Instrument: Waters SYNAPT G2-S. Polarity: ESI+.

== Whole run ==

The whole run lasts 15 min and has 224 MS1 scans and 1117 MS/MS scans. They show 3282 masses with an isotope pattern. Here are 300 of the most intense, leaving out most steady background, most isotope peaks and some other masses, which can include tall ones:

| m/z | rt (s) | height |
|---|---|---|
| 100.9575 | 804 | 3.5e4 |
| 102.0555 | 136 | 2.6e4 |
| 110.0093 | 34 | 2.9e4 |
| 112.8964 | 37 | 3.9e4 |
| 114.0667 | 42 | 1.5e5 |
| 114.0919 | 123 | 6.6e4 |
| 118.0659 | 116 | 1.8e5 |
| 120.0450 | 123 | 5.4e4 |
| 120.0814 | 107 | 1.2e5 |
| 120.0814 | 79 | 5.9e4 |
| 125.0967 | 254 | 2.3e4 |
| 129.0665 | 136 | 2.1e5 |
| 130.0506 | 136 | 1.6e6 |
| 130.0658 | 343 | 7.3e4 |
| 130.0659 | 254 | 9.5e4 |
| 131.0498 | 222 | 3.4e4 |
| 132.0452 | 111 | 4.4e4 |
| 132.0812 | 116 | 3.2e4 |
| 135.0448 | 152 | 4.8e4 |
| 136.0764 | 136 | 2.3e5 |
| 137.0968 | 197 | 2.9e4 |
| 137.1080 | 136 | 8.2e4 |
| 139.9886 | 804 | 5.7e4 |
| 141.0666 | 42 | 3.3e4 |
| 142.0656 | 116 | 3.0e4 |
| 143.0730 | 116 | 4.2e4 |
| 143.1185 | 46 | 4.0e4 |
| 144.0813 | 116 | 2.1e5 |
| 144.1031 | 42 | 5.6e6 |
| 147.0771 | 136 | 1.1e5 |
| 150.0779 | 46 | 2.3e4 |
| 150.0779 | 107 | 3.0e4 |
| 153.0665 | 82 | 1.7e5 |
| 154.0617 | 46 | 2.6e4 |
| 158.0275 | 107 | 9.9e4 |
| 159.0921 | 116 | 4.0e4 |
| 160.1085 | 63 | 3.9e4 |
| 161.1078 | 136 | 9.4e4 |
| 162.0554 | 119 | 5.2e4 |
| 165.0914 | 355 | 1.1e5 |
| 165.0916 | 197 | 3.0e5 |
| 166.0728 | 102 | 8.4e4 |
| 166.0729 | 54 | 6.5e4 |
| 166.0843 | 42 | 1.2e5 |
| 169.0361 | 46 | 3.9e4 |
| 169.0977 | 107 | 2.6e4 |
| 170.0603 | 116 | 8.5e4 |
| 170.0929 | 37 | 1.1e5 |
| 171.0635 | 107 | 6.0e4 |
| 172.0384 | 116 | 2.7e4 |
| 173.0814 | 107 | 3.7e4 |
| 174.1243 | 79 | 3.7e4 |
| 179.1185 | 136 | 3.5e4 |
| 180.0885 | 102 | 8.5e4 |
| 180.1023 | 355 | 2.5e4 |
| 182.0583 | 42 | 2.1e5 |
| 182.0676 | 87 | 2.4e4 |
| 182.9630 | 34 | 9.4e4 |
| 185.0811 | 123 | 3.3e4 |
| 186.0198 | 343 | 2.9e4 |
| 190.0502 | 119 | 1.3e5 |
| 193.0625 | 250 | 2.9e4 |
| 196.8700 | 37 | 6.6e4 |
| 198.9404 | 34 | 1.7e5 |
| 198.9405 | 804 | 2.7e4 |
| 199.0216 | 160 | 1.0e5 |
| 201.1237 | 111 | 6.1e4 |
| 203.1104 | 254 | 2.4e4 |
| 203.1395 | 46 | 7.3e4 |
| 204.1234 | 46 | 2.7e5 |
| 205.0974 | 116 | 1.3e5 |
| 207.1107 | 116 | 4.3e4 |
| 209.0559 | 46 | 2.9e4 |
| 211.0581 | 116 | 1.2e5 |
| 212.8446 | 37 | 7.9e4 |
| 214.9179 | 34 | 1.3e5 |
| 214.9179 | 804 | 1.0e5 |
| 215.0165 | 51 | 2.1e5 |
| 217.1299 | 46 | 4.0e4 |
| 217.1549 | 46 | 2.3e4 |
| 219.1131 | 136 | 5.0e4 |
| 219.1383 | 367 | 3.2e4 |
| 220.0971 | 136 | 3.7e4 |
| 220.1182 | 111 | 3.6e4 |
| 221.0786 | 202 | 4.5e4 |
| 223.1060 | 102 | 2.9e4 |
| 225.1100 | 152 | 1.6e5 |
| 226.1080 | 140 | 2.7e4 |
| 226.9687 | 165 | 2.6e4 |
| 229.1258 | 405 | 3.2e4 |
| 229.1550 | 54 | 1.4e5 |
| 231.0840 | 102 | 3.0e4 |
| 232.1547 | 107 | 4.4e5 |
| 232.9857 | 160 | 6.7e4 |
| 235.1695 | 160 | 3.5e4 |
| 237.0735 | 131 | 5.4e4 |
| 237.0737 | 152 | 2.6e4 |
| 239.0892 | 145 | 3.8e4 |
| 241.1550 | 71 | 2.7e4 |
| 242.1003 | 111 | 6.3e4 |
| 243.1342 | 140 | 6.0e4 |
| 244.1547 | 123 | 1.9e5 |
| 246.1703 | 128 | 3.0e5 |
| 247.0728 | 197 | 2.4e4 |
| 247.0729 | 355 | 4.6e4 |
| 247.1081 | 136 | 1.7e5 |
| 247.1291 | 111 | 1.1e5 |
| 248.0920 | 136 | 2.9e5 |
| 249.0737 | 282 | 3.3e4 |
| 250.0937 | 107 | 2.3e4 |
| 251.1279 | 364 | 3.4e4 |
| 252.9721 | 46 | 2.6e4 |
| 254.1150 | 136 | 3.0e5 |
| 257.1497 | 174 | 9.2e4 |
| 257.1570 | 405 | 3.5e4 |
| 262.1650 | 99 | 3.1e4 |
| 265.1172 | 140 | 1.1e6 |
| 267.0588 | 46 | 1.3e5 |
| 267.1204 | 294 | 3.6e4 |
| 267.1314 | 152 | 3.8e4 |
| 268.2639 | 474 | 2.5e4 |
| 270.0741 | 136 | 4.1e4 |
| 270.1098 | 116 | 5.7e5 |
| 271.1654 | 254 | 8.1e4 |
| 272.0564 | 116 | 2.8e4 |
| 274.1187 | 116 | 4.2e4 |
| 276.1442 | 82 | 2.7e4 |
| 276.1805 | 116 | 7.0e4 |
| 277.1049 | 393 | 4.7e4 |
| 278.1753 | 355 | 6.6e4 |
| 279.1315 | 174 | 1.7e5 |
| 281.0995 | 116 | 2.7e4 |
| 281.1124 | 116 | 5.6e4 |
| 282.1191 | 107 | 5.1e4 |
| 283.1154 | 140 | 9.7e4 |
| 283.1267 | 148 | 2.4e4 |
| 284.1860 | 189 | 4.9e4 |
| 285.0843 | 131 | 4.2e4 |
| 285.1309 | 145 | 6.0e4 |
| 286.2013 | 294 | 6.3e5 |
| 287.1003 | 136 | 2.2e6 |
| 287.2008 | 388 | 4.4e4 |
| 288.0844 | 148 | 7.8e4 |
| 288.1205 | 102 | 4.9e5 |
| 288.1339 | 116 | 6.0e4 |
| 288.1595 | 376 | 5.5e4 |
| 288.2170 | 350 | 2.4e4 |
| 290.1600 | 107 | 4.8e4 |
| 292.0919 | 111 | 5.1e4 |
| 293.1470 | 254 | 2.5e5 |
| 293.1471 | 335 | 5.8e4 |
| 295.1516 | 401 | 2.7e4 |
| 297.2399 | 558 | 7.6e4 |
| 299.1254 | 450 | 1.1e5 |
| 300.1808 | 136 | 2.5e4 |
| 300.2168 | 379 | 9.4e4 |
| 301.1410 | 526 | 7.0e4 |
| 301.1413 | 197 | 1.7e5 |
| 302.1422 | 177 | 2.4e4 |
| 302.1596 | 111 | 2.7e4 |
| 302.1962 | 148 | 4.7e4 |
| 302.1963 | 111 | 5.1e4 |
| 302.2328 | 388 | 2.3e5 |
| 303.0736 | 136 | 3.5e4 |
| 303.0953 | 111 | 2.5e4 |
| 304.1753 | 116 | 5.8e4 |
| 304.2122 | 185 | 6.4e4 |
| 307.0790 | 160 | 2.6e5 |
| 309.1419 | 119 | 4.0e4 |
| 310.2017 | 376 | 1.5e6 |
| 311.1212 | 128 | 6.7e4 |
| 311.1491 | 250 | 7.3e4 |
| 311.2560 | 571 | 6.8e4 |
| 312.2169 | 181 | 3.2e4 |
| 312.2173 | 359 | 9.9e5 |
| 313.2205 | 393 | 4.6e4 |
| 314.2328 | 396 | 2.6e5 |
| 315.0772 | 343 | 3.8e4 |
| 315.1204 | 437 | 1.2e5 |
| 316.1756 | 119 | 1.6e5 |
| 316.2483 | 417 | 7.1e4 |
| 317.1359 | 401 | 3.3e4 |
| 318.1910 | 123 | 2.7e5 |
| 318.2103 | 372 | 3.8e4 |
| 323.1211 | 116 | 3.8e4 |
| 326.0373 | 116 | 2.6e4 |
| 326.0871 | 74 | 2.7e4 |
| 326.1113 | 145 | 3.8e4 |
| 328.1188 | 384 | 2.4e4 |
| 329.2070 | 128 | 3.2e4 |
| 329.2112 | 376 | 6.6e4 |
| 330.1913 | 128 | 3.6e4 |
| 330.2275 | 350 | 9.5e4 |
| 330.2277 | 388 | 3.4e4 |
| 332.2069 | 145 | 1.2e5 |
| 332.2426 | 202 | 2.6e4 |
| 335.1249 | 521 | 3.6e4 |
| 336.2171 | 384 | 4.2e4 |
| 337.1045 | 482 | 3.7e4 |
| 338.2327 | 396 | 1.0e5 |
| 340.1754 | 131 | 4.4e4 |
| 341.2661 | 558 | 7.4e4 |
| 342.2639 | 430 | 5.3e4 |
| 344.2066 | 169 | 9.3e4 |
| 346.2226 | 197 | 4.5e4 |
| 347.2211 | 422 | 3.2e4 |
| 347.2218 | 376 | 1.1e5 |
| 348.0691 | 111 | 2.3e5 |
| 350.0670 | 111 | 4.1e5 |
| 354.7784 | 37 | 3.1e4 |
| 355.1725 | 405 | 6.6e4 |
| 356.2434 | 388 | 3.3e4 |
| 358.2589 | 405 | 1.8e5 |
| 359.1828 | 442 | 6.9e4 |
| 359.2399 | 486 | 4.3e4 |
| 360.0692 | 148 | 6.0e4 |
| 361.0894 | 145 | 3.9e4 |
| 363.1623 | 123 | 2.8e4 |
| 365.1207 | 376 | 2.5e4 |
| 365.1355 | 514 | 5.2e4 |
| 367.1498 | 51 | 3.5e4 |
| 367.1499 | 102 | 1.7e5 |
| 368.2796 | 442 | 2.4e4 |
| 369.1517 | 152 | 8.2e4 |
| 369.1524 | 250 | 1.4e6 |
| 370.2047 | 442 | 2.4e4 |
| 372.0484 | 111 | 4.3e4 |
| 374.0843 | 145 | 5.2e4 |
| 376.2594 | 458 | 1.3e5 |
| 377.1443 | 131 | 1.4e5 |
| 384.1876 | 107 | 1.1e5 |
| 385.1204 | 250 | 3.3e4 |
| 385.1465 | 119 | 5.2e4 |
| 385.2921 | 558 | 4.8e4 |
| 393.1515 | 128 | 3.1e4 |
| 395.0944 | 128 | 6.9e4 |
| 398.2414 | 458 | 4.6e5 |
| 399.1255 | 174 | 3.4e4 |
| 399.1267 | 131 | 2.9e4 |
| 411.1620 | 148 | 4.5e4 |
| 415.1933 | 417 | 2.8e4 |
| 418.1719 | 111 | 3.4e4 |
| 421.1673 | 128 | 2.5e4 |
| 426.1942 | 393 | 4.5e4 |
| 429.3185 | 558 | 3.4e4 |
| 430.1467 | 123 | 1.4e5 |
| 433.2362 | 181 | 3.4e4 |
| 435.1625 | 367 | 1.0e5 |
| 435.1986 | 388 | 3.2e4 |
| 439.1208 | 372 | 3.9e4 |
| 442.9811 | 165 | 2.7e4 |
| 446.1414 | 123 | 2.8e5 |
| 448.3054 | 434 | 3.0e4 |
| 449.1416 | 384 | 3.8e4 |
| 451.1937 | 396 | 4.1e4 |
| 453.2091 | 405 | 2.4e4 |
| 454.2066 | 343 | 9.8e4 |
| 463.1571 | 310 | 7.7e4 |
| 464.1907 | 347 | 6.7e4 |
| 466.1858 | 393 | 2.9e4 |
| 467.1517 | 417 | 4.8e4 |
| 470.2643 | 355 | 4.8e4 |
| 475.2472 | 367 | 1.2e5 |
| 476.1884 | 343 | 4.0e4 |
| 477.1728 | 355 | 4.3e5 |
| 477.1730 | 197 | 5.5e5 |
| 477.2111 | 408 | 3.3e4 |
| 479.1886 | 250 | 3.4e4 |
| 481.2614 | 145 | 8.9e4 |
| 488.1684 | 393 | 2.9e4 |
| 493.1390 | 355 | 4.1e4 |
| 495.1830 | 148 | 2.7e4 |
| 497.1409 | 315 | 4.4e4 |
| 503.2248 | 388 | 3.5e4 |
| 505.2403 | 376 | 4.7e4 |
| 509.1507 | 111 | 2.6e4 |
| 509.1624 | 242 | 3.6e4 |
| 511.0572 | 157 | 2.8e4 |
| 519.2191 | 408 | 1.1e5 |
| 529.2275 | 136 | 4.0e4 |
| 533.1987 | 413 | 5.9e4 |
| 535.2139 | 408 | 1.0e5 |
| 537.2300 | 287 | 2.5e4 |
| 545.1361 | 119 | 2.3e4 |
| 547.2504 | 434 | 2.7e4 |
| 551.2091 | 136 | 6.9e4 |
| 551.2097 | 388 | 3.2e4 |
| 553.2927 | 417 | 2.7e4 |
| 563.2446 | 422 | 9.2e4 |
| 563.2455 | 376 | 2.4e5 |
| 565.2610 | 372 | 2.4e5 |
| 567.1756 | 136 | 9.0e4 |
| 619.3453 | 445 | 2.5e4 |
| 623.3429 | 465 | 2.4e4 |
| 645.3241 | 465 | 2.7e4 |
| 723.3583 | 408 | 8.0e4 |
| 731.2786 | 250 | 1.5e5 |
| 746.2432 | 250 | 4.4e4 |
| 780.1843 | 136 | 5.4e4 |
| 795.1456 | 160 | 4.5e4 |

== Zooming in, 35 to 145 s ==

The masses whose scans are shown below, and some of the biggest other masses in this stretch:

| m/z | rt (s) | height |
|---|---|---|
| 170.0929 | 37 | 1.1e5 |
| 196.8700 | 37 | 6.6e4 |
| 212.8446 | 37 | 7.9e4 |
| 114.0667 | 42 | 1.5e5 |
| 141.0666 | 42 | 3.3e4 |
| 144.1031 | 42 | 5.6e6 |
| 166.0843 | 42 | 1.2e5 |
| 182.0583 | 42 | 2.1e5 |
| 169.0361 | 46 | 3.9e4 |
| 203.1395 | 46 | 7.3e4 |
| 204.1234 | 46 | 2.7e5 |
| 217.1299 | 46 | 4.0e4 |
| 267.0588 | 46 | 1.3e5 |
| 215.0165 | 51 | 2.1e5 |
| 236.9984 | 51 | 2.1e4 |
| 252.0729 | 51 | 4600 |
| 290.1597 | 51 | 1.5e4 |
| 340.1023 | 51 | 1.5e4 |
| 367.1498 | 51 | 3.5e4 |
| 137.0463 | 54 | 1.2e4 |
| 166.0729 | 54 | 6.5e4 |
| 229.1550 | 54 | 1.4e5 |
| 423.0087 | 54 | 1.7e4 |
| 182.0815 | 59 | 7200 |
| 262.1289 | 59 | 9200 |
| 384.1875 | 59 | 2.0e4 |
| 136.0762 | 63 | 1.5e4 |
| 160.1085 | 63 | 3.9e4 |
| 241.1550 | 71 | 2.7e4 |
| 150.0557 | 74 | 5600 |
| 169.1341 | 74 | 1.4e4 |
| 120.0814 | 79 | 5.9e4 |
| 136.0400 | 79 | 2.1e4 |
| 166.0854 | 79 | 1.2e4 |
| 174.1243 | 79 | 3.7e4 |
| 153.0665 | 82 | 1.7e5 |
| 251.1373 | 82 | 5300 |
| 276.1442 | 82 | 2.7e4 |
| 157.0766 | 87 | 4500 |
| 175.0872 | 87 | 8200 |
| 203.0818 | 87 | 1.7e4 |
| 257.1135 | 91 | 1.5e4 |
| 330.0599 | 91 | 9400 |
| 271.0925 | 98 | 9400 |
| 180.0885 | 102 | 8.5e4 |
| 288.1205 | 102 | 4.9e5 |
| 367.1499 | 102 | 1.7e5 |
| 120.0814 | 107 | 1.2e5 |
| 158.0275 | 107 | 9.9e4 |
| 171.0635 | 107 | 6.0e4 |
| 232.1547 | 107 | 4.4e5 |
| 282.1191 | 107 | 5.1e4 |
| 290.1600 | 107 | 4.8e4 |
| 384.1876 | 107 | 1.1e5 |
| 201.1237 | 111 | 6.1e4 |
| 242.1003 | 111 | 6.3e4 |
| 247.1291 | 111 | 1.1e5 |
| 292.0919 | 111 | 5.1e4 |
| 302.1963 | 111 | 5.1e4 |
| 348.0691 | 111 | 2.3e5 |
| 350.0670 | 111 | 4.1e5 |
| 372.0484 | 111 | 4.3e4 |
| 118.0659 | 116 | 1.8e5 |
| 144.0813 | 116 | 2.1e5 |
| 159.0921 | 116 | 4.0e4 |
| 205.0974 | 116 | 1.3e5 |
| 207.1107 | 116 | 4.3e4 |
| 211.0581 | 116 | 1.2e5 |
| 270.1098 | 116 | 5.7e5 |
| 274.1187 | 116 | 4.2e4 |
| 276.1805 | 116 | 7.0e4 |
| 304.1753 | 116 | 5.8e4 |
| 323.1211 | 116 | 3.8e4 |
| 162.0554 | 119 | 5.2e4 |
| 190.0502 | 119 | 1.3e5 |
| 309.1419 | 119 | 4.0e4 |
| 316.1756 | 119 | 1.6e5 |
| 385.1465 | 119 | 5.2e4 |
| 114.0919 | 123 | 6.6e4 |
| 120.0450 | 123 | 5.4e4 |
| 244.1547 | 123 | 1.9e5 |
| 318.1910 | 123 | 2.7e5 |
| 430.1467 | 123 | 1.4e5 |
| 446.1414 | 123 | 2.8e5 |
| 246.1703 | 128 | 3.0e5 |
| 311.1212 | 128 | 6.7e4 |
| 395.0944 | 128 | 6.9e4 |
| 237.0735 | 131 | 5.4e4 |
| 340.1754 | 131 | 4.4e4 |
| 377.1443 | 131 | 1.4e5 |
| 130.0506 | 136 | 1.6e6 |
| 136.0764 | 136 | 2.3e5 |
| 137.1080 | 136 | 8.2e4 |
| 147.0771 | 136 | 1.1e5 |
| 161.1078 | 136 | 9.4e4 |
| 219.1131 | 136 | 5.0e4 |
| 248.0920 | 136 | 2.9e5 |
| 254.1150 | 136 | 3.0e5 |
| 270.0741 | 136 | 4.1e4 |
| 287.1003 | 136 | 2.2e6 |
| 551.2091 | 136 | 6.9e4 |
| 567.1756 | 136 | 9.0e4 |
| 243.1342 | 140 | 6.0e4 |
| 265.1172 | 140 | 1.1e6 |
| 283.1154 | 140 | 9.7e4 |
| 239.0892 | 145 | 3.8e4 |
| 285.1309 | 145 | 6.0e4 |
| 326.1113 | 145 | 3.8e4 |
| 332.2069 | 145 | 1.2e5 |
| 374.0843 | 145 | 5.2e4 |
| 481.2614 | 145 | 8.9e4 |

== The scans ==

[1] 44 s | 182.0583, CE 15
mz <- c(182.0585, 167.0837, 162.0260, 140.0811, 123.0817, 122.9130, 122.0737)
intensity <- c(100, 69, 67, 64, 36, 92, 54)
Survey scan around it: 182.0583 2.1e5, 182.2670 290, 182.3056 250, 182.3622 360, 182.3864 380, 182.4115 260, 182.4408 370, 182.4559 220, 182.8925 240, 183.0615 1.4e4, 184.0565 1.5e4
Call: Ion formula probably C7H13KNO2+. This ion alone may not settle the call. Much of the strong signal is not assigned to this ion.

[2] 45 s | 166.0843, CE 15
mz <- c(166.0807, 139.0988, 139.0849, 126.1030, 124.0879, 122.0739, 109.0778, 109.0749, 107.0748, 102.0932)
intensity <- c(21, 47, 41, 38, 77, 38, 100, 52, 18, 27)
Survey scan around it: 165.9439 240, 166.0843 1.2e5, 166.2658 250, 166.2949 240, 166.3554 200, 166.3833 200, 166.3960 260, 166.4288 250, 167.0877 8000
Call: Comes out with scan 1, and together they fit one molecule, C7H13NO2, as [M+K]+ there and [M+Na]+ here. That would make the ion C7H13NNaO2+.

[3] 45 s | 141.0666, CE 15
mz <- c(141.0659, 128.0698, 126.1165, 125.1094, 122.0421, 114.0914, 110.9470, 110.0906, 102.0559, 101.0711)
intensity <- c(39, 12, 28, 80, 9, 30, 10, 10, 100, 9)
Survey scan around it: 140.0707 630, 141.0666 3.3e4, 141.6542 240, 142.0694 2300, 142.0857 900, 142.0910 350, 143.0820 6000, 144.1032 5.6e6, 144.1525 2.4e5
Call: Ion formula C6H9N2O2+; adduct and structure open. A better scan would help confirm this. Much of the strong signal is not assigned to this ion.

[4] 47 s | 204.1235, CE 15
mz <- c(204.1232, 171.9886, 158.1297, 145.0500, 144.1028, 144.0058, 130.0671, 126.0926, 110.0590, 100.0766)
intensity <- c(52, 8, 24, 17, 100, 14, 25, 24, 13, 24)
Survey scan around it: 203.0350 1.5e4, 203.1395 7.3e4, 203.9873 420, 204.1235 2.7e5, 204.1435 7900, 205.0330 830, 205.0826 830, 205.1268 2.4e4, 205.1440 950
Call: Ion formula probably C9H18NO4+.
Peaks:
204.1232 C9H18NO4+ precursor
145.0500 C6H9O4+ (loss of C3H9N)
144.1028 C7H14NO2+ (loss of C2H4O2)
126.0926 C7H12NO+ (loss of C2H6O3)
110.0590 C6H8NO+
100.0766 C5H10NO+ (loss of C4H8O3)

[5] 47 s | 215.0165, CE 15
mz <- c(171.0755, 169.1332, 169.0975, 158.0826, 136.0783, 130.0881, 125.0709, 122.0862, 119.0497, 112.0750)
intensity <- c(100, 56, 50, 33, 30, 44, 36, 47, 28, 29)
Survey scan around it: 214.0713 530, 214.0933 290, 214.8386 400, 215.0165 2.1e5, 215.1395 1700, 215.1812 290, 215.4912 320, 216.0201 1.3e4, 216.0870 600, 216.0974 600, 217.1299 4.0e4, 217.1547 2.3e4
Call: Ion formula probably C6H8NaO7+. This spectrum alone may not be enough to confirm it. Much of the strong signal is not assigned to this ion.

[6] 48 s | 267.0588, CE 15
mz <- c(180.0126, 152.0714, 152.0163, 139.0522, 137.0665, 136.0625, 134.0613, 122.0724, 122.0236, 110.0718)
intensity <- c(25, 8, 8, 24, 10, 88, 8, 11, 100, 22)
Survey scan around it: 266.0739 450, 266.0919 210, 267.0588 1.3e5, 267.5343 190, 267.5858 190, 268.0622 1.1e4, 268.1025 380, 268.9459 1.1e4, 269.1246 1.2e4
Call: Tentative formulas, best first: C9H12N2NaO6+ 0.10.

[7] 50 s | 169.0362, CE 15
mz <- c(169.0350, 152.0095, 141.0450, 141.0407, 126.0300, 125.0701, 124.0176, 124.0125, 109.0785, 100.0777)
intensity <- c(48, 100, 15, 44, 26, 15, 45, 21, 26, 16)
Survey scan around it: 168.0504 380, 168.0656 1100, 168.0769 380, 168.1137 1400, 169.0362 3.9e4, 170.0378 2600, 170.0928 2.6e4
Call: [M+H]+ of C5H4N4O3; best candidate, uncertain: Uric acid, O=c1[nH]c(=O)c2[nH]c(O)nc2[nH]1.

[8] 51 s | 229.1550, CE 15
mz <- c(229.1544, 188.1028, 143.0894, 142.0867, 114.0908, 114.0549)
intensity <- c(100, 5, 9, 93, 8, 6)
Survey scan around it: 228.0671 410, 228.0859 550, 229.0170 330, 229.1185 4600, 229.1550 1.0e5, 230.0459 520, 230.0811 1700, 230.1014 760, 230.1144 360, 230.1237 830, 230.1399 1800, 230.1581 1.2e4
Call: [M]+ of C11H21N2O3; best candidate, uncertain: Tmap, CC(C(=O)N1CCCC1C(=O)[O-])[N+](C)(C)C.
Chance of each structure:
Tmap, CC(C(=O)N1CCCC1C(=O)[O-])[N+](C)(C)C as [M]+: 0.64
C[N+](C)(C)CCC(=O)N1CCCC1C(=O)O as [M]+ (in silico): 0.03
something else: 0.33
Peaks:
229.1544 C11H21N2O3+ precursor
142.0867 C7H12NO2+ (loss of C4H9NO)
114.0908 C6H12NO+ (loss of C5H9NO2)
114.0549 C5H8NO2+ (loss of C6H13NO)

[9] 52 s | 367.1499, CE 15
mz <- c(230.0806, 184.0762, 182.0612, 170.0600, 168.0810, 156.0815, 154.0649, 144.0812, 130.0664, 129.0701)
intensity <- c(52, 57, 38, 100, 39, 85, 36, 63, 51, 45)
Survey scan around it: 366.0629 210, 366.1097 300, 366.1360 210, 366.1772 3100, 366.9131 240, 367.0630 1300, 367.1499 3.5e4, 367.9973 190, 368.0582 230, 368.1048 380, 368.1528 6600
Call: The ion at 184.0762 would be the monomer if this is a proton-bound dimer. Tentative formulas, best first: C17H23N2O7+ 0.50. Top candidate: [M+H]+ of C17H22N2O7. Assuming C17H23N2O7+: fragment formulas: 230.0806 C13H12NO3+, 184.0762 C12H10NO+, 182.0612 C12H8NO+, 170.0600 C11H8NO+, 168.0810 C12H10N+, 156.0815 C11H10N+, 154.0649 C11H8N+, 144.0812 C10H10N+, 130.0664 C9H8N+, 129.0701 C10H9+.

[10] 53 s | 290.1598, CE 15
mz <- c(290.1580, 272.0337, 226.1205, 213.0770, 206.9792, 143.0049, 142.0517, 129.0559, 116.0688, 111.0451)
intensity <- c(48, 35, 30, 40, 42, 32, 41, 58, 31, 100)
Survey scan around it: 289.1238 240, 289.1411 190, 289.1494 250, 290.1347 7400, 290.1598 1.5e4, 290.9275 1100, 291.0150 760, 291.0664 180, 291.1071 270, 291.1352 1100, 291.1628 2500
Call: Fragments with one fitting formula: 111.0451 C6H7O2+.

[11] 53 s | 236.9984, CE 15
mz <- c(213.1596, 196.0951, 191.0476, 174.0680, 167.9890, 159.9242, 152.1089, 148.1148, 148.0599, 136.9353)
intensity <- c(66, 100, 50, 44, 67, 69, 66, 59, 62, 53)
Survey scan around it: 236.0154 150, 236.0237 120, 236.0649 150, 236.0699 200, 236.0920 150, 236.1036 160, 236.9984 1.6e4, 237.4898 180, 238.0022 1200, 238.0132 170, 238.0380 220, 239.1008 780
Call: Unknown.

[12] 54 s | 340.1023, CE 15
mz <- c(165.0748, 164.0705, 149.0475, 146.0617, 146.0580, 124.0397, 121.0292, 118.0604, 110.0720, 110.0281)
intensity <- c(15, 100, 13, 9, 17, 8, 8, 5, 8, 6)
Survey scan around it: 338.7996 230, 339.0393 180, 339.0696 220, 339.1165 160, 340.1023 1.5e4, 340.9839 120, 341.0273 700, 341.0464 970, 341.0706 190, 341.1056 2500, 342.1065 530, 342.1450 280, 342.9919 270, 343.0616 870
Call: Ion formula probably C15H18NO8+.
Peaks:
164.0705 C9H10NO2+ (loss of C6H8O6)
124.0397 C6H6NO2+
121.0292 C7H5O2+

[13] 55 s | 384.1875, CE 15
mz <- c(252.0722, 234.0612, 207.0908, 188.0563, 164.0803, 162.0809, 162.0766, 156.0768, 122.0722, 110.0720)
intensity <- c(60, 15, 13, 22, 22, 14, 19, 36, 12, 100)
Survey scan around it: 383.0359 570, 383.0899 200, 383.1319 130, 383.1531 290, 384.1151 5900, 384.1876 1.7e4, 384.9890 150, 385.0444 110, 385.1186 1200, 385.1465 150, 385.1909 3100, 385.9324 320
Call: Ion formula probably C16H26N5O6+.
Peaks:
252.0722 C9H10N5O4+ (loss of C7H16O2)
207.0908 C14H11N2+
156.0768 C6H10N3O2+
122.0722 C6H8N3+
110.0720 C5H8N3+

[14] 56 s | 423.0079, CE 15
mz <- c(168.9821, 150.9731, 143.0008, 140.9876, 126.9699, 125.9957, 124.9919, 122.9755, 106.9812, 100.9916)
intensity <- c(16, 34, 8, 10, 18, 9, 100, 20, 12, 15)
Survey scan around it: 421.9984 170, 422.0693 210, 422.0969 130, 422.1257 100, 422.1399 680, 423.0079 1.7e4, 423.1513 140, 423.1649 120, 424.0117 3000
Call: Tentative formulas, best first: C11H11N4O12S+ 0.09.

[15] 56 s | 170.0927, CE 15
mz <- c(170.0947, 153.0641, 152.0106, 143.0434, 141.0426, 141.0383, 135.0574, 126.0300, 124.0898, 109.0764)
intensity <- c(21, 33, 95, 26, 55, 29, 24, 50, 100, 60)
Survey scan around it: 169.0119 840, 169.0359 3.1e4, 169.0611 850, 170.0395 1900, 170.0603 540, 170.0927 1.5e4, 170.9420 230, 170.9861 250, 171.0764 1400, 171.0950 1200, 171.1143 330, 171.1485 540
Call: Ion formula probably C7H12N3O2+. Much of the strong signal is not assigned to this ion.

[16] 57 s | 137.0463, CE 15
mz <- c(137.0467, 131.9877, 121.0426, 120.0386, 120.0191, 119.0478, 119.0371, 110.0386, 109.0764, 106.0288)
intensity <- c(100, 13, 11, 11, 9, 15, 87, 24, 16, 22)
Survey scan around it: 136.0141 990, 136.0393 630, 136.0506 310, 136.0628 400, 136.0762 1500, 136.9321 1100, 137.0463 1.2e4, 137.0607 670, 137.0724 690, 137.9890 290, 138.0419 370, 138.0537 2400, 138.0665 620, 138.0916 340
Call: Ion C5H5N4O+, likely [M+H]+ of C5H4N4O; structure open.

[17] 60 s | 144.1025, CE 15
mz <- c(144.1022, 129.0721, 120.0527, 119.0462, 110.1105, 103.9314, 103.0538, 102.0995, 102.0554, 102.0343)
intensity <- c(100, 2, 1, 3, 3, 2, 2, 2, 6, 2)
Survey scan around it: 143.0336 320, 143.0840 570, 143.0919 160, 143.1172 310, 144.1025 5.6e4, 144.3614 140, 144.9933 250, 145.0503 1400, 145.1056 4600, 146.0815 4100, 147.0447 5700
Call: This mass peaks at the same time as that of scan 1, and the two masses fit one molecule, C7H13NO2, as [M+K]+ there and [M+H]+ here. The ion is then C7H14NO2+.

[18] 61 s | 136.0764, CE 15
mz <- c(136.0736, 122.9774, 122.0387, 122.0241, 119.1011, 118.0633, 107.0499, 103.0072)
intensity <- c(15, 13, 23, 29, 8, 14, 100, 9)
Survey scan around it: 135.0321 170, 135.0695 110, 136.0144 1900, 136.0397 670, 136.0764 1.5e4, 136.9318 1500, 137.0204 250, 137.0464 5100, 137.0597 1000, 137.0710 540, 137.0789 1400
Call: Ion formula probably C8H10NO+.
Peaks:
107.0499 C7H7O+ (loss of CH3N)

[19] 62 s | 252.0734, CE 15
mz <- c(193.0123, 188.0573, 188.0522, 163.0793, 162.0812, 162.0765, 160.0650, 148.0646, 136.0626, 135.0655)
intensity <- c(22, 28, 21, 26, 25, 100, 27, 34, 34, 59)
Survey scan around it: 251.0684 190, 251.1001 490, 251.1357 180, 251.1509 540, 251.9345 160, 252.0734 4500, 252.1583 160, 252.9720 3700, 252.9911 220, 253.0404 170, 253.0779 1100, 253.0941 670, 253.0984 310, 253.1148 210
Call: [M+H]+ of C9H9N5O4; best candidate, uncertain: 2-(9H-purin-6-ylamino)butanedioic acid, O=C(O)CC(Nc1ncnc2[nH]cnc12)C(=O)O. Likely class: Carboxylic acids and derivatives. A better scan would help confirm this.
Chance of each structure for C9H9N5O4 [M+H]+:
2-(9H-purin-6-ylamino)butanedioic acid, O=C(O)CC(Nc1ncnc2[nH]cnc12)C(=O)O: 0.54
something else: 0.46
Peaks:
188.0573 C8H6N5O+ (loss of CH2O2 + H2O)
162.0765 C7H8N5+ (loss of C2H2O4)
136.0626 C5H6N5+ (loss of C4H4O4)
135.0655 C6H7N4+ (loss of C3H3NO4)

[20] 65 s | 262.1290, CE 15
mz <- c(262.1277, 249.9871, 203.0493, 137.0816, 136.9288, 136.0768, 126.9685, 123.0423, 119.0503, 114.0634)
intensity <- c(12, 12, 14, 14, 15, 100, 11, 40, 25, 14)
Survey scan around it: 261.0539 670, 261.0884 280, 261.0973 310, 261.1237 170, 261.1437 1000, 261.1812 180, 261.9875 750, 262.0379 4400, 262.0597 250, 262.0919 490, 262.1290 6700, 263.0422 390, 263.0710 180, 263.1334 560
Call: Fragments with one fitting formula: 136.0768 C8H10NO+. Possible markers: 136.0768 (tyrosine immonium). The spectrum may be mixed.

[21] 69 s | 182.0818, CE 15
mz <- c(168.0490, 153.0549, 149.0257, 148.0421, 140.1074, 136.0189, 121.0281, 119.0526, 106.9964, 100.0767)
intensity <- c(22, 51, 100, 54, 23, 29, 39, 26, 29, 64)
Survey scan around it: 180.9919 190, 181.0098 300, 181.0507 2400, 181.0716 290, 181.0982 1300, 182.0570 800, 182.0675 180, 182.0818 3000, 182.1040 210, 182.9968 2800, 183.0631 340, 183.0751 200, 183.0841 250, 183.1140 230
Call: Ion formula probably C9H12NO3+. Much of the strong signal is not assigned to this ion. The spectrum may be mixed.

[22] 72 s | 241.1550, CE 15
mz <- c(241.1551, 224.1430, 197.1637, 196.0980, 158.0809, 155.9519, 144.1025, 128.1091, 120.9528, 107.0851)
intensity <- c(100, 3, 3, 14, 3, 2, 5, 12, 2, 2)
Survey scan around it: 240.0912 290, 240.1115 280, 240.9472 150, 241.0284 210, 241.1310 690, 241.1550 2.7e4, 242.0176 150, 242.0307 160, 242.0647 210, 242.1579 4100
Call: Ion formula probably C12H21N2O3+. A better scan would help confirm this.
Peaks:
241.1551 C12H21N2O3+ precursor
197.1637 C11H21N2O+ (loss of CO2)
196.0980 C10H14NO3+ (loss of C2H7N)
158.0809 C7H12NO3+ (loss of C5H9N)
144.1025 C7H14NO2+ (loss of C5H7NO)
107.0851 C8H11+ (loss of C4H10N2O3)

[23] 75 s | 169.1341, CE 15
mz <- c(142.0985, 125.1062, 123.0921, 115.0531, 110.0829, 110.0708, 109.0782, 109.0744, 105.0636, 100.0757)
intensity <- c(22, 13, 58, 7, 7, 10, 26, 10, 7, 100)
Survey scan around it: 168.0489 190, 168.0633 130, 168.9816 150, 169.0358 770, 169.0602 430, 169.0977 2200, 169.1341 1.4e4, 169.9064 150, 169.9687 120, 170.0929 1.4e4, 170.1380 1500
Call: Ion formula probably C9H17N2O+.
Peaks:
125.1062 C7H13N2+ (loss of C2H4O)
123.0921 C7H11N2+ (loss of C2H6O)
100.0757 C5H10NO+ (loss of C4H7N)

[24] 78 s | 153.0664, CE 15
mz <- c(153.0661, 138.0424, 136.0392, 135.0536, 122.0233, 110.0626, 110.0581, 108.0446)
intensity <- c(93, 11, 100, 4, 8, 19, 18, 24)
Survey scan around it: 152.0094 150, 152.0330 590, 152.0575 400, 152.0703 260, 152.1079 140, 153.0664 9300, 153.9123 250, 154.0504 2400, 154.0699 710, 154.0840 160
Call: Likely N1-Methyl-2-pyridone-5-carboxamide, Cn1cc(C(N)=O)ccc1=O (C7H8N2O2, [M+H]+). A better scan would help confirm this.
Chance of each structure for C7H8N2O2 [M+H]+:
N1-Methyl-2-pyridone-5-carboxamide, Cn1cc(C(N)=O)ccc1=O: 0.84
something else: 0.16
Peaks:
153.0661 C7H9N2O2+ precursor
136.0392 C7H6NO2+ (loss of NH3)
122.0233 C6H4NO2+ (loss of CH5N)
108.0446 C6H6NO+ (loss of CH3NO)

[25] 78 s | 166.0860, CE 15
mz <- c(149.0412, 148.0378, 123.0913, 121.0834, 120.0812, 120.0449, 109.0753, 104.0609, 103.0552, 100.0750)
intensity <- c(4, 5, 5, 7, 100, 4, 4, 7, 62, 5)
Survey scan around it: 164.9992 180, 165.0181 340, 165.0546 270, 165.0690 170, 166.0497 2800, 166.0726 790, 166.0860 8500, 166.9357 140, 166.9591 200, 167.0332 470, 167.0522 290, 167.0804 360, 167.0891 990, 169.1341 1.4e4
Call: Likely Phenylalanine, NC(Cc1ccccc1)C(=O)O (C9H11NO2, [M+H]+). Likely class: Carboxylic acids and derivatives.
Chance of each structure for C9H11NO2 [M+H]+:
Phenylalanine, NC(Cc1ccccc1)C(=O)O: 0.90
something else: 0.10
Peaks:
120.0812 C8H10N+ phenylalanine immonium
120.0449 C7H6NO+ (loss of C2H6O)
103.0552 C8H7+ (loss of CH5NO2)
100.0750 C5H10NO+ (loss of C4H2O)

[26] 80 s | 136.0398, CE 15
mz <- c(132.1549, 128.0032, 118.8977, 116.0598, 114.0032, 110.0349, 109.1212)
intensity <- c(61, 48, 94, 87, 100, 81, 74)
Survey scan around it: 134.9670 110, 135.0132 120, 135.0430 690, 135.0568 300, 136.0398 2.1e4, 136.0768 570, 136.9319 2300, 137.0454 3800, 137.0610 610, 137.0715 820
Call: Appears at about the same time as scan 24, and the two masses fit one molecule, C7H8N2O2, as [M+H]+ there and [M+H-NH3]+ here. That would make the ion C7H6NO2+.

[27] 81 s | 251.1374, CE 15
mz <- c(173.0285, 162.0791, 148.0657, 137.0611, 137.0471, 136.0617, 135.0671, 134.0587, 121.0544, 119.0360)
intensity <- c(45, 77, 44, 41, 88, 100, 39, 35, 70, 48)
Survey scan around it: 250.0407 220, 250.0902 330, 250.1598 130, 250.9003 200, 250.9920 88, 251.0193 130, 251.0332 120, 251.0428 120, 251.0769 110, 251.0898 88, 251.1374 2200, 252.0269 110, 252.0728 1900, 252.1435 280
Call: Ion formula probably C11H20N2NaO3+. This ion alone may not settle the call.

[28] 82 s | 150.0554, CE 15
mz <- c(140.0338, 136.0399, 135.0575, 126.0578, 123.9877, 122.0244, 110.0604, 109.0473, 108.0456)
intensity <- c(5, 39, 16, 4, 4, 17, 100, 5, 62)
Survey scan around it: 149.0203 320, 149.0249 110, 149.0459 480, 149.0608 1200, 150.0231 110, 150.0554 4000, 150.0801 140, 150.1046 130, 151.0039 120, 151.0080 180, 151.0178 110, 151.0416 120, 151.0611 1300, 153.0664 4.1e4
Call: Neutral losses: C2H4 to 122.0244, C2H2O to 108.0456. Fragments with one fitting formula: 108.0456 C6H6NO+.

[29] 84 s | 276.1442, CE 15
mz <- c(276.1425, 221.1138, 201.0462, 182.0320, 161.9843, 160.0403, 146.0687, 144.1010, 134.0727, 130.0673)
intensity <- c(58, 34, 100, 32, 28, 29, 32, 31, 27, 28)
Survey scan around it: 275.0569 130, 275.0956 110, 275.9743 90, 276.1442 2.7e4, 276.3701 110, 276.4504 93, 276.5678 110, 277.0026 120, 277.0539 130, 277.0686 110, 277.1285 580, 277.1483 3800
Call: Neutral losses: C5H8O4 to 144.1010.

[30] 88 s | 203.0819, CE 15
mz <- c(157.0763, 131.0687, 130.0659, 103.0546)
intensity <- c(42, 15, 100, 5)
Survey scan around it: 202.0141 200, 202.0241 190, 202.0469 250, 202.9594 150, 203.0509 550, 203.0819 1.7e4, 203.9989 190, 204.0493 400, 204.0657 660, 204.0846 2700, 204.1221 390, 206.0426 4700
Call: Ion C11H11N2O2+, likely [M+H-H2O]+ of C11H12N2O3; structure open. This ion alone may not settle the call.
Peaks:
157.0763 C10H9N2+ (loss of CH2O2)
130.0659 C9H8N+ (loss of C2H3NO2)
103.0546 C8H7+ (loss of C3H4N2O2)

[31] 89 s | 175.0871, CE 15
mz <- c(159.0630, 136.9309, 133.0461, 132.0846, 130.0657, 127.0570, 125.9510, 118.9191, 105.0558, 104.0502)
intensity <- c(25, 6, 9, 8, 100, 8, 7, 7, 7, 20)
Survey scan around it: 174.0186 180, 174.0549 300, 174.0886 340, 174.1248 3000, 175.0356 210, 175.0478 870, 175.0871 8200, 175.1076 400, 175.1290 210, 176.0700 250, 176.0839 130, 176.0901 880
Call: Ion C10H11N2O+, likely [M+H]+ of C10H10N2O; structure open.
Chance of each structure for C10H10N2O [M+H]+:
indole-3-acetamide, NC(=O)Cc1c[nH]c2ccccc12: 0.17
something else: 0.83
Peaks:
130.0657 C9H8N+ (loss of CH3NO)
104.0502 C7H6N+ (loss of C3H5NO)

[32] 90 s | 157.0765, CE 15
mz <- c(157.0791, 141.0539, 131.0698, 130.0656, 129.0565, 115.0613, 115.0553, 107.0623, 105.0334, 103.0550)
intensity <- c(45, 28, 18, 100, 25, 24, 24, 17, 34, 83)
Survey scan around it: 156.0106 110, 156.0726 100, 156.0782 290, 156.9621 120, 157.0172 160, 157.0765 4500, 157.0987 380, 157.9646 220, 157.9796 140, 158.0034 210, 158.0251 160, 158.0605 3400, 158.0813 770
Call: Elutes with scan 30, whose fragments include this mass, so it may be a piece broken off in the ion source. Without that clue: Ion C10H9N2+, likely [M+H]+ of C10H8N2; structure open.
Chance of each structure for C10H8N2 [M+H]+:
4,4'-Bipyridine, c1cc(-c2ccncc2)ccn1: 0.10
1,2-diisocyanoethylbenzene, [C-]#[N+]CC([N+]#[C-])c1ccccc1: 0.04
something else: 0.86
Peaks:
130.0656 C9H8N+ (loss of HCN)
115.0553 C9H7+ (loss of CH2N2)
103.0550 C8H7+ (loss of C2H2N2)

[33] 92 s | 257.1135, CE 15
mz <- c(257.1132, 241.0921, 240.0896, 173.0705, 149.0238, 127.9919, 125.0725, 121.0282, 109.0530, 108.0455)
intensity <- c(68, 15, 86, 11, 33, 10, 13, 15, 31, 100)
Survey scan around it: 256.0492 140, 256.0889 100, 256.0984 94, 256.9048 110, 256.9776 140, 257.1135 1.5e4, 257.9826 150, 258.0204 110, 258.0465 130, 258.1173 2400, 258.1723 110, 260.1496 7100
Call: Ion formula probably C11H17N2O5+.
Chance of each structure for C11H16N2O5 [M+H]+:
1-(beta-Ribofuranosyl)-1,4-dihydronicotinamide, NC(=O)C1=CN(C2OC(CO)C(O)C2O)C=CC1: 0.38
NC(=O)C1=CC=CN(C2OC(CO)C(O)C2O)C1: 0.06
NC(=O)C1=CN(C2OC(CO)C(O)C2O)CC=C1: 0.05
something else: 0.51
Peaks:
257.1132 C11H17N2O5+ precursor
173.0705 C10H9N2O+
149.0238 C8H5O3+
121.0282 C7H5O2+ (loss of C4H12N2O3)
108.0455 C6H6NO+ (loss of C5H11NO4)

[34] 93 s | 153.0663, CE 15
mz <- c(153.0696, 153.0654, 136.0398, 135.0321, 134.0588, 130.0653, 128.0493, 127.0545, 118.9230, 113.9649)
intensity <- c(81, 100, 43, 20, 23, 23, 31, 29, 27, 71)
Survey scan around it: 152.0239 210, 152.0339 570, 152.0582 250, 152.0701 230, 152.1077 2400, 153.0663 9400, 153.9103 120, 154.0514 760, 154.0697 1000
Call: Ion formula C7H9N2O2+; adduct and structure open. A better scan would help confirm this.

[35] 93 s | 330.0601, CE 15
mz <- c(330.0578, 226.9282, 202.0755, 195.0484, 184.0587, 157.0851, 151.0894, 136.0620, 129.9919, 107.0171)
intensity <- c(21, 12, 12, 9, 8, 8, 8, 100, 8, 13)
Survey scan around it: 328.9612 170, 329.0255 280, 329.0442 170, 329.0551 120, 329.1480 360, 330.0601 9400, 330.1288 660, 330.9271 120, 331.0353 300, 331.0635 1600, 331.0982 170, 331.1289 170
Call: Ion formula probably C10H13N5O6P+.
Peaks:
330.0578 C10H13N5O6P+ precursor
136.0620 C5H6N5+ (loss of C5H7O6P)

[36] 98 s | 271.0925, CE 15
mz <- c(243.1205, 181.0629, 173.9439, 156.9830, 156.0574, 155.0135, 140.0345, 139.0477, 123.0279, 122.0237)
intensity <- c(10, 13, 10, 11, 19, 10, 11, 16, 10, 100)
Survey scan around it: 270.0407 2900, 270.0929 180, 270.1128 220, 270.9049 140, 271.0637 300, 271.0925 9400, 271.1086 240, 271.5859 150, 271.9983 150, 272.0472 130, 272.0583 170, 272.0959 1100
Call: Ion formula probably C11H15N2O6+.
Peaks:
140.0345 C6H6NO3+ (loss of C5H9NO3)
122.0237 C6H4NO2+ (loss of C5H11NO4)

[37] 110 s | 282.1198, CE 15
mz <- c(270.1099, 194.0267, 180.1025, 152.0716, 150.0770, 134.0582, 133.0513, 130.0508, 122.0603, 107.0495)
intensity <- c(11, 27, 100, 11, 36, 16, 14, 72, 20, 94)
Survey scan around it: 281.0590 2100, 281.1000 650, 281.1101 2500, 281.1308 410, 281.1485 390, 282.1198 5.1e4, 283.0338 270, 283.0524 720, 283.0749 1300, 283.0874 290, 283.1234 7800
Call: Neutral losses: C5H8O4 to 150.0770. Fragments with one fitting formula: 152.0716 C8H10NO2+.

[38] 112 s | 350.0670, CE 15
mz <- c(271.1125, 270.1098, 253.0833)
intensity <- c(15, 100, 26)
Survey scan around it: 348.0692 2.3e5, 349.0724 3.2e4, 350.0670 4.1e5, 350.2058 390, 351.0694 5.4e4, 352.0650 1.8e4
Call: Ion C12H12N7O4S+, likely [M+H]+ of C12H11N7O4S; structure open. Likely class: Organic sulfuric acids and derivatives.
Chance of each structure for C12H11N7O4S [M+H]+:
Hydroxytriamterene sulfate, Nc1nc(N)c2nc(-c3ccc(OS(=O)(=O)O)cc3)c(N)nc2n1: 0.48
something else: 0.52
Peaks:
270.1098 C12H12N7O+ (loss of SO3)
253.0833 C12H9N6O+ (loss of H3NO3S)

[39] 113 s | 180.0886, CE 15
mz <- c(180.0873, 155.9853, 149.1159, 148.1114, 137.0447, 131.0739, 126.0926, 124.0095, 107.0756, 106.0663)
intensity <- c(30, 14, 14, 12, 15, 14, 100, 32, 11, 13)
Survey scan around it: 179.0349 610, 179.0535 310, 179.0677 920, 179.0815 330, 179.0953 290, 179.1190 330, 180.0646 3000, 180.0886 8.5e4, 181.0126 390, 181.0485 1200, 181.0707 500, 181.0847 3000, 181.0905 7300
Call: Ion formula C7H10N5O+; adduct and structure open. A better scan would help confirm this. Much of the strong signal is not assigned to this ion.

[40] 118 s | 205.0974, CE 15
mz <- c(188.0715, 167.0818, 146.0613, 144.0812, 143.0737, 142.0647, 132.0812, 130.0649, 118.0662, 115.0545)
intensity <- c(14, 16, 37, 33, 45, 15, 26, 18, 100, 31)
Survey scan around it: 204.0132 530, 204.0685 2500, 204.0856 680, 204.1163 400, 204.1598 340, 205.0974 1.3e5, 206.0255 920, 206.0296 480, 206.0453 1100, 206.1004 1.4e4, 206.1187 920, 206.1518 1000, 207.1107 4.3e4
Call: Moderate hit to Tryptophan, NC(Cc1c[nH]c2ccccc12)C(=O)O; C11H12N2O2 as [M+H]+. The formula is firmer than the structure. Compound class: Organoheterocyclic compounds > Indoles and derivatives.
Peaks:
188.0715 C11H10NO2+ (loss of NH3)
146.0613 C9H8NO+ (loss of C2H5NO)
144.0812 C10H10N+ (loss of CH3NO2)
142.0647 C10H8N+ (loss of CH5NO2)
132.0812 C9H10N+ (loss of C2H3NO2)
130.0649 C9H8N+ (loss of C2H5NO2)
118.0662 C8H8N+ (loss of C3H5NO2)
115.0545 C9H7+ (loss of C2H6N2O2)

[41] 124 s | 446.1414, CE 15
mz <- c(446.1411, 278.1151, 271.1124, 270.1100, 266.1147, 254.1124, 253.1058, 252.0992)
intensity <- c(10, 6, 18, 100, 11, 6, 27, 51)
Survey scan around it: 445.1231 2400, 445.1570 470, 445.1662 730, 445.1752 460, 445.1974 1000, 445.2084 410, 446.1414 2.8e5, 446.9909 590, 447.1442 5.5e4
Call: Neutral losses: C6H8O6 to 270.1100.

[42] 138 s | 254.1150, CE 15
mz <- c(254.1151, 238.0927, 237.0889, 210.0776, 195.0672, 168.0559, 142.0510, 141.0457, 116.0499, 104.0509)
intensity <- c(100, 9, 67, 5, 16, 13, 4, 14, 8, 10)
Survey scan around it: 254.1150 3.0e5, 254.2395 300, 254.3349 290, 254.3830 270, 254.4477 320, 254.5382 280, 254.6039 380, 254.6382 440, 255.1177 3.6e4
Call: [M+H]+, C12H11N7, Nc1nc(N)c2nc(-c3ccccc3)c(N)nc2n1, Triamterene [level 2]. Class: Pteridines and derivatives.
Peaks:
254.1151 C12H12N7+ precursor
237.0889 C12H9N6+ (loss of NH3)
210.0776 C11H8N5+ (loss of CH4N2)
195.0672 C11H7N4+ (loss of CH5N3)
168.0559 C10H6N3+ (loss of C2H6N4)
141.0457 C9H5N2+ (loss of C3H7N5)
116.0499 C8H6N+ (loss of C4H6N6)
104.0509 C7H6N+ (loss of C5H6N6)

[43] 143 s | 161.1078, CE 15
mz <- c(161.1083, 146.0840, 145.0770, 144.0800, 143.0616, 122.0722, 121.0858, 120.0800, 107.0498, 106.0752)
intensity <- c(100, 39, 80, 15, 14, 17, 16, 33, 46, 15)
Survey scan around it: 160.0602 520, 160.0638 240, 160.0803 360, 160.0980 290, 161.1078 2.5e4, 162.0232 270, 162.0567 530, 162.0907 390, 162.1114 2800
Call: Ion formula probably C10H13N2+.

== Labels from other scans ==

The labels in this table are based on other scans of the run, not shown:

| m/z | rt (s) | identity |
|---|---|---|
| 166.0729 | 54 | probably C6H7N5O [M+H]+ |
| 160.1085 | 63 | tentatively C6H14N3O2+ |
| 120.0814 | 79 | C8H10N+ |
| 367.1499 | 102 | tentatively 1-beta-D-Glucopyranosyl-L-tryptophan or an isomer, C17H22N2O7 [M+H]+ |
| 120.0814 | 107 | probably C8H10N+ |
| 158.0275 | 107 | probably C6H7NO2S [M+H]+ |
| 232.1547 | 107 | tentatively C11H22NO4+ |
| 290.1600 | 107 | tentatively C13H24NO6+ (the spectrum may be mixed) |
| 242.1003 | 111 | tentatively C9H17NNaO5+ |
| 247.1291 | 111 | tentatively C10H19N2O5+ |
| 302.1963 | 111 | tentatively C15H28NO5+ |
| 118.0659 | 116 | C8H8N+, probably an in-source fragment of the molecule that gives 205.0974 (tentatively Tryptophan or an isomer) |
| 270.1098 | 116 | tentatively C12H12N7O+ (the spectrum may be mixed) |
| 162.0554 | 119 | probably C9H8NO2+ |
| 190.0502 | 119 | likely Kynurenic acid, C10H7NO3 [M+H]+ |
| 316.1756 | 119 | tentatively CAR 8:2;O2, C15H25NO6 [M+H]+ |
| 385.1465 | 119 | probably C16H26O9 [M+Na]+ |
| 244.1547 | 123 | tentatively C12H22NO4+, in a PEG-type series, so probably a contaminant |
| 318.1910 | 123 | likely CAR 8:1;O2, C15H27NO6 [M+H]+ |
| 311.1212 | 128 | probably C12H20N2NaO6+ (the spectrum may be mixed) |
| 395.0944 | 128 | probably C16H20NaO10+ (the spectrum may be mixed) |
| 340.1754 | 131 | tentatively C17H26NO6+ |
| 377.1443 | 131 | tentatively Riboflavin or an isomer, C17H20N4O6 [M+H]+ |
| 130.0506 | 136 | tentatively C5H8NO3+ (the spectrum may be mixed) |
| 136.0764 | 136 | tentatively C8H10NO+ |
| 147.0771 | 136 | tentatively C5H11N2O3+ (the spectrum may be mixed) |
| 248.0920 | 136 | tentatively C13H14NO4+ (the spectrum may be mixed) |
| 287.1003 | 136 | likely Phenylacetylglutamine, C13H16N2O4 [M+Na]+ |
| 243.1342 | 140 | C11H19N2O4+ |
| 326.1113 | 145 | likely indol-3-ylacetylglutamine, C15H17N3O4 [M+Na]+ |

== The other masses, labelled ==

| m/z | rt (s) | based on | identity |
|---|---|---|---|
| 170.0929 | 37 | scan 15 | tentatively C7H12N3O2+ (the spectrum may be mixed) |
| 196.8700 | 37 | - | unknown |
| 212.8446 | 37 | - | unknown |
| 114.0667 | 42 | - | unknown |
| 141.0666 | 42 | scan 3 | probably C6H9N2O2+ (the spectrum may be mixed) |
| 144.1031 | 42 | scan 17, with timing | probably [M+H]+ of the molecule that gives 182.0583 (tentatively C7H13NO2) |
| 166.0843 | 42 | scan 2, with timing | probably [M+Na]+ of the molecule that gives 182.0583 (tentatively C7H13NO2) |
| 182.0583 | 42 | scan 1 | tentatively C7H13KNO2+ (the spectrum may be mixed), which with 144.1031 and 166.0843 fits [M+K]+ of C7H13NO2 |
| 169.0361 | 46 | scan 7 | tentatively Uric acid, C5H4N4O3 [M+H]+ |
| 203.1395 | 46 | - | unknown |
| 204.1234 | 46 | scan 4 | tentatively C9H18NO4+ |
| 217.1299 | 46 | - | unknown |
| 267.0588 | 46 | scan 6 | unknown |
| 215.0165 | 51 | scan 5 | tentatively C6H8NaO7+ (the spectrum may be mixed) |
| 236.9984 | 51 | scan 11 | unknown |
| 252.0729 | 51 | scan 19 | tentatively 2-(9H-purin-6-ylamino)butanedioic acid, C9H9N5O4 [M+H]+ |
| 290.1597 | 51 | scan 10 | unknown |
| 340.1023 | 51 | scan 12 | tentatively C15H18NO8+ |
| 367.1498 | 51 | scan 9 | unknown |
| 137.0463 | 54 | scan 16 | probably C5H4N4O [M+H]+ |
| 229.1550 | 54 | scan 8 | tentatively Tmap, C11H21N2O3 [M]+ |
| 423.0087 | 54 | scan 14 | unknown |
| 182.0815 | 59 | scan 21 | tentatively C9H12NO3+ (the spectrum may be mixed) |
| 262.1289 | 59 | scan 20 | unknown |
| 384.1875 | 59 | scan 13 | tentatively C16H26N5O6+ |
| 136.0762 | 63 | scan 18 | tentatively C8H10NO+ |
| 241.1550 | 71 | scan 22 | tentatively C12H21N2O3+ |
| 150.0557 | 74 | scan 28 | unknown |
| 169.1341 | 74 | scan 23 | tentatively C9H17N2O+ |
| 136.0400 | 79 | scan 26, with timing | probably [M+H-NH3]+ of the molecule that gives 153.0665 (likely N1-Methyl-2-pyridone-5-carboxamide) |
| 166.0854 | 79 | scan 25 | likely Phenylalanine, C9H11NO2 [M+H]+ |
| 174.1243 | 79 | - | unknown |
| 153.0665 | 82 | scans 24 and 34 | likely N1-Methyl-2-pyridone-5-carboxamide, C7H8N2O2 [M+H]+ |
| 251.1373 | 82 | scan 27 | tentatively C11H20N2NaO3+ |
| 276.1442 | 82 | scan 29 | unknown |
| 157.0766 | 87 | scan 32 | probably C10H8N2 [M+H]+ |
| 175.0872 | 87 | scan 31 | probably C10H10N2O [M+H]+ |
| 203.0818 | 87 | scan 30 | probably C11H12N2O3 [M+H-H2O]+ |
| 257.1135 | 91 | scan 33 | tentatively C11H17N2O5+ |
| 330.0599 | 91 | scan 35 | tentatively C10H13N5O6P+ |
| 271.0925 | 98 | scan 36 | tentatively C11H15N2O6+ |
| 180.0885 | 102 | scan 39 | probably C7H10N5O+ (the spectrum may be mixed) |
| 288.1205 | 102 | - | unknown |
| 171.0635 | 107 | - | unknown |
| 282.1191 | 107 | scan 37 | unknown |
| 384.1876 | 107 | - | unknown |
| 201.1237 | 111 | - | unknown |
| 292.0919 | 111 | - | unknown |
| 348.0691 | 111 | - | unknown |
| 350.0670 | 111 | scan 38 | probably C12H11N7O4S [M+H]+ |
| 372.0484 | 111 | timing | probably [M+Na]+ of the molecule that gives 350.0670 (C12H11N7O4S) |
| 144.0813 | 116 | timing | probably an in-source fragment of the molecule that gives 205.0974 (tentatively Tryptophan or an isomer) |
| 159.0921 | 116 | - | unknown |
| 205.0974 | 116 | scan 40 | tentatively Tryptophan or an isomer, C11H12N2O2 [M+H]+ |
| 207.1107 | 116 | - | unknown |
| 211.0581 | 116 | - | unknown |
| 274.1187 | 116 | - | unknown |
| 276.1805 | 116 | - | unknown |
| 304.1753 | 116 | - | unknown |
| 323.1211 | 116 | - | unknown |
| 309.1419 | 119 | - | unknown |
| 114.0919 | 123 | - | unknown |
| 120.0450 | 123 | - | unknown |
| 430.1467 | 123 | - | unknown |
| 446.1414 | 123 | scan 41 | unknown |
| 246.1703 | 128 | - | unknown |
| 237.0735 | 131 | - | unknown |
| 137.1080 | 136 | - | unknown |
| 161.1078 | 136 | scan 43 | tentatively C10H13N2+ |
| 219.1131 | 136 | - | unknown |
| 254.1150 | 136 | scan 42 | putatively Triamterene, C12H11N7 [M+H]+ |
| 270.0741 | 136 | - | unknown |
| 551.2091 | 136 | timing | probably [2M+Na]+ of the molecule that gives 287.1003 (likely Phenylacetylglutamine) |
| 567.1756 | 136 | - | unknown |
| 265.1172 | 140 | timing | probably [M+H]+ of the molecule that gives 287.1003 (likely Phenylacetylglutamine) |
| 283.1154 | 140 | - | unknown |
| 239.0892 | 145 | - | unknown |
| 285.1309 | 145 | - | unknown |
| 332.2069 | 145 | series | likely an ethoxylated polymer, in a series with steps of C2H4O |
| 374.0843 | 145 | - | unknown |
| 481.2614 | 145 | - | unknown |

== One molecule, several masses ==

- At 42 s, 3 masses probably come from one molecule, C7H13NO2: 182.0583 [M+K]+, 144.1031 [M+H]+ and 166.0843 [M+Na]+.
- At 82 s, 2 masses probably come from one molecule, likely N1-Methyl-2-pyridone-5-carboxamide (C7H8N2O2): 153.0665 [M+H]+ and 136.0400 [M+H-NH3]+.
- At 111 s, 2 masses probably come from one molecule, C12H11N7O4S: 350.0670 [M+H]+ and 372.0484 [M+Na]+.
- At 116 s, 3 masses probably come from one molecule, tentatively Tryptophan or an isomer (C11H12N2O2): 205.0974 [M+H]+, 118.0659 fragment and 144.0813 fragment.
- At 136 s, 3 masses probably come from one molecule, likely Phenylacetylglutamine (C13H16N2O4): 287.1003 [M+Na]+, 265.1172 [M+H]+ and 551.2091 [2M+Na]+.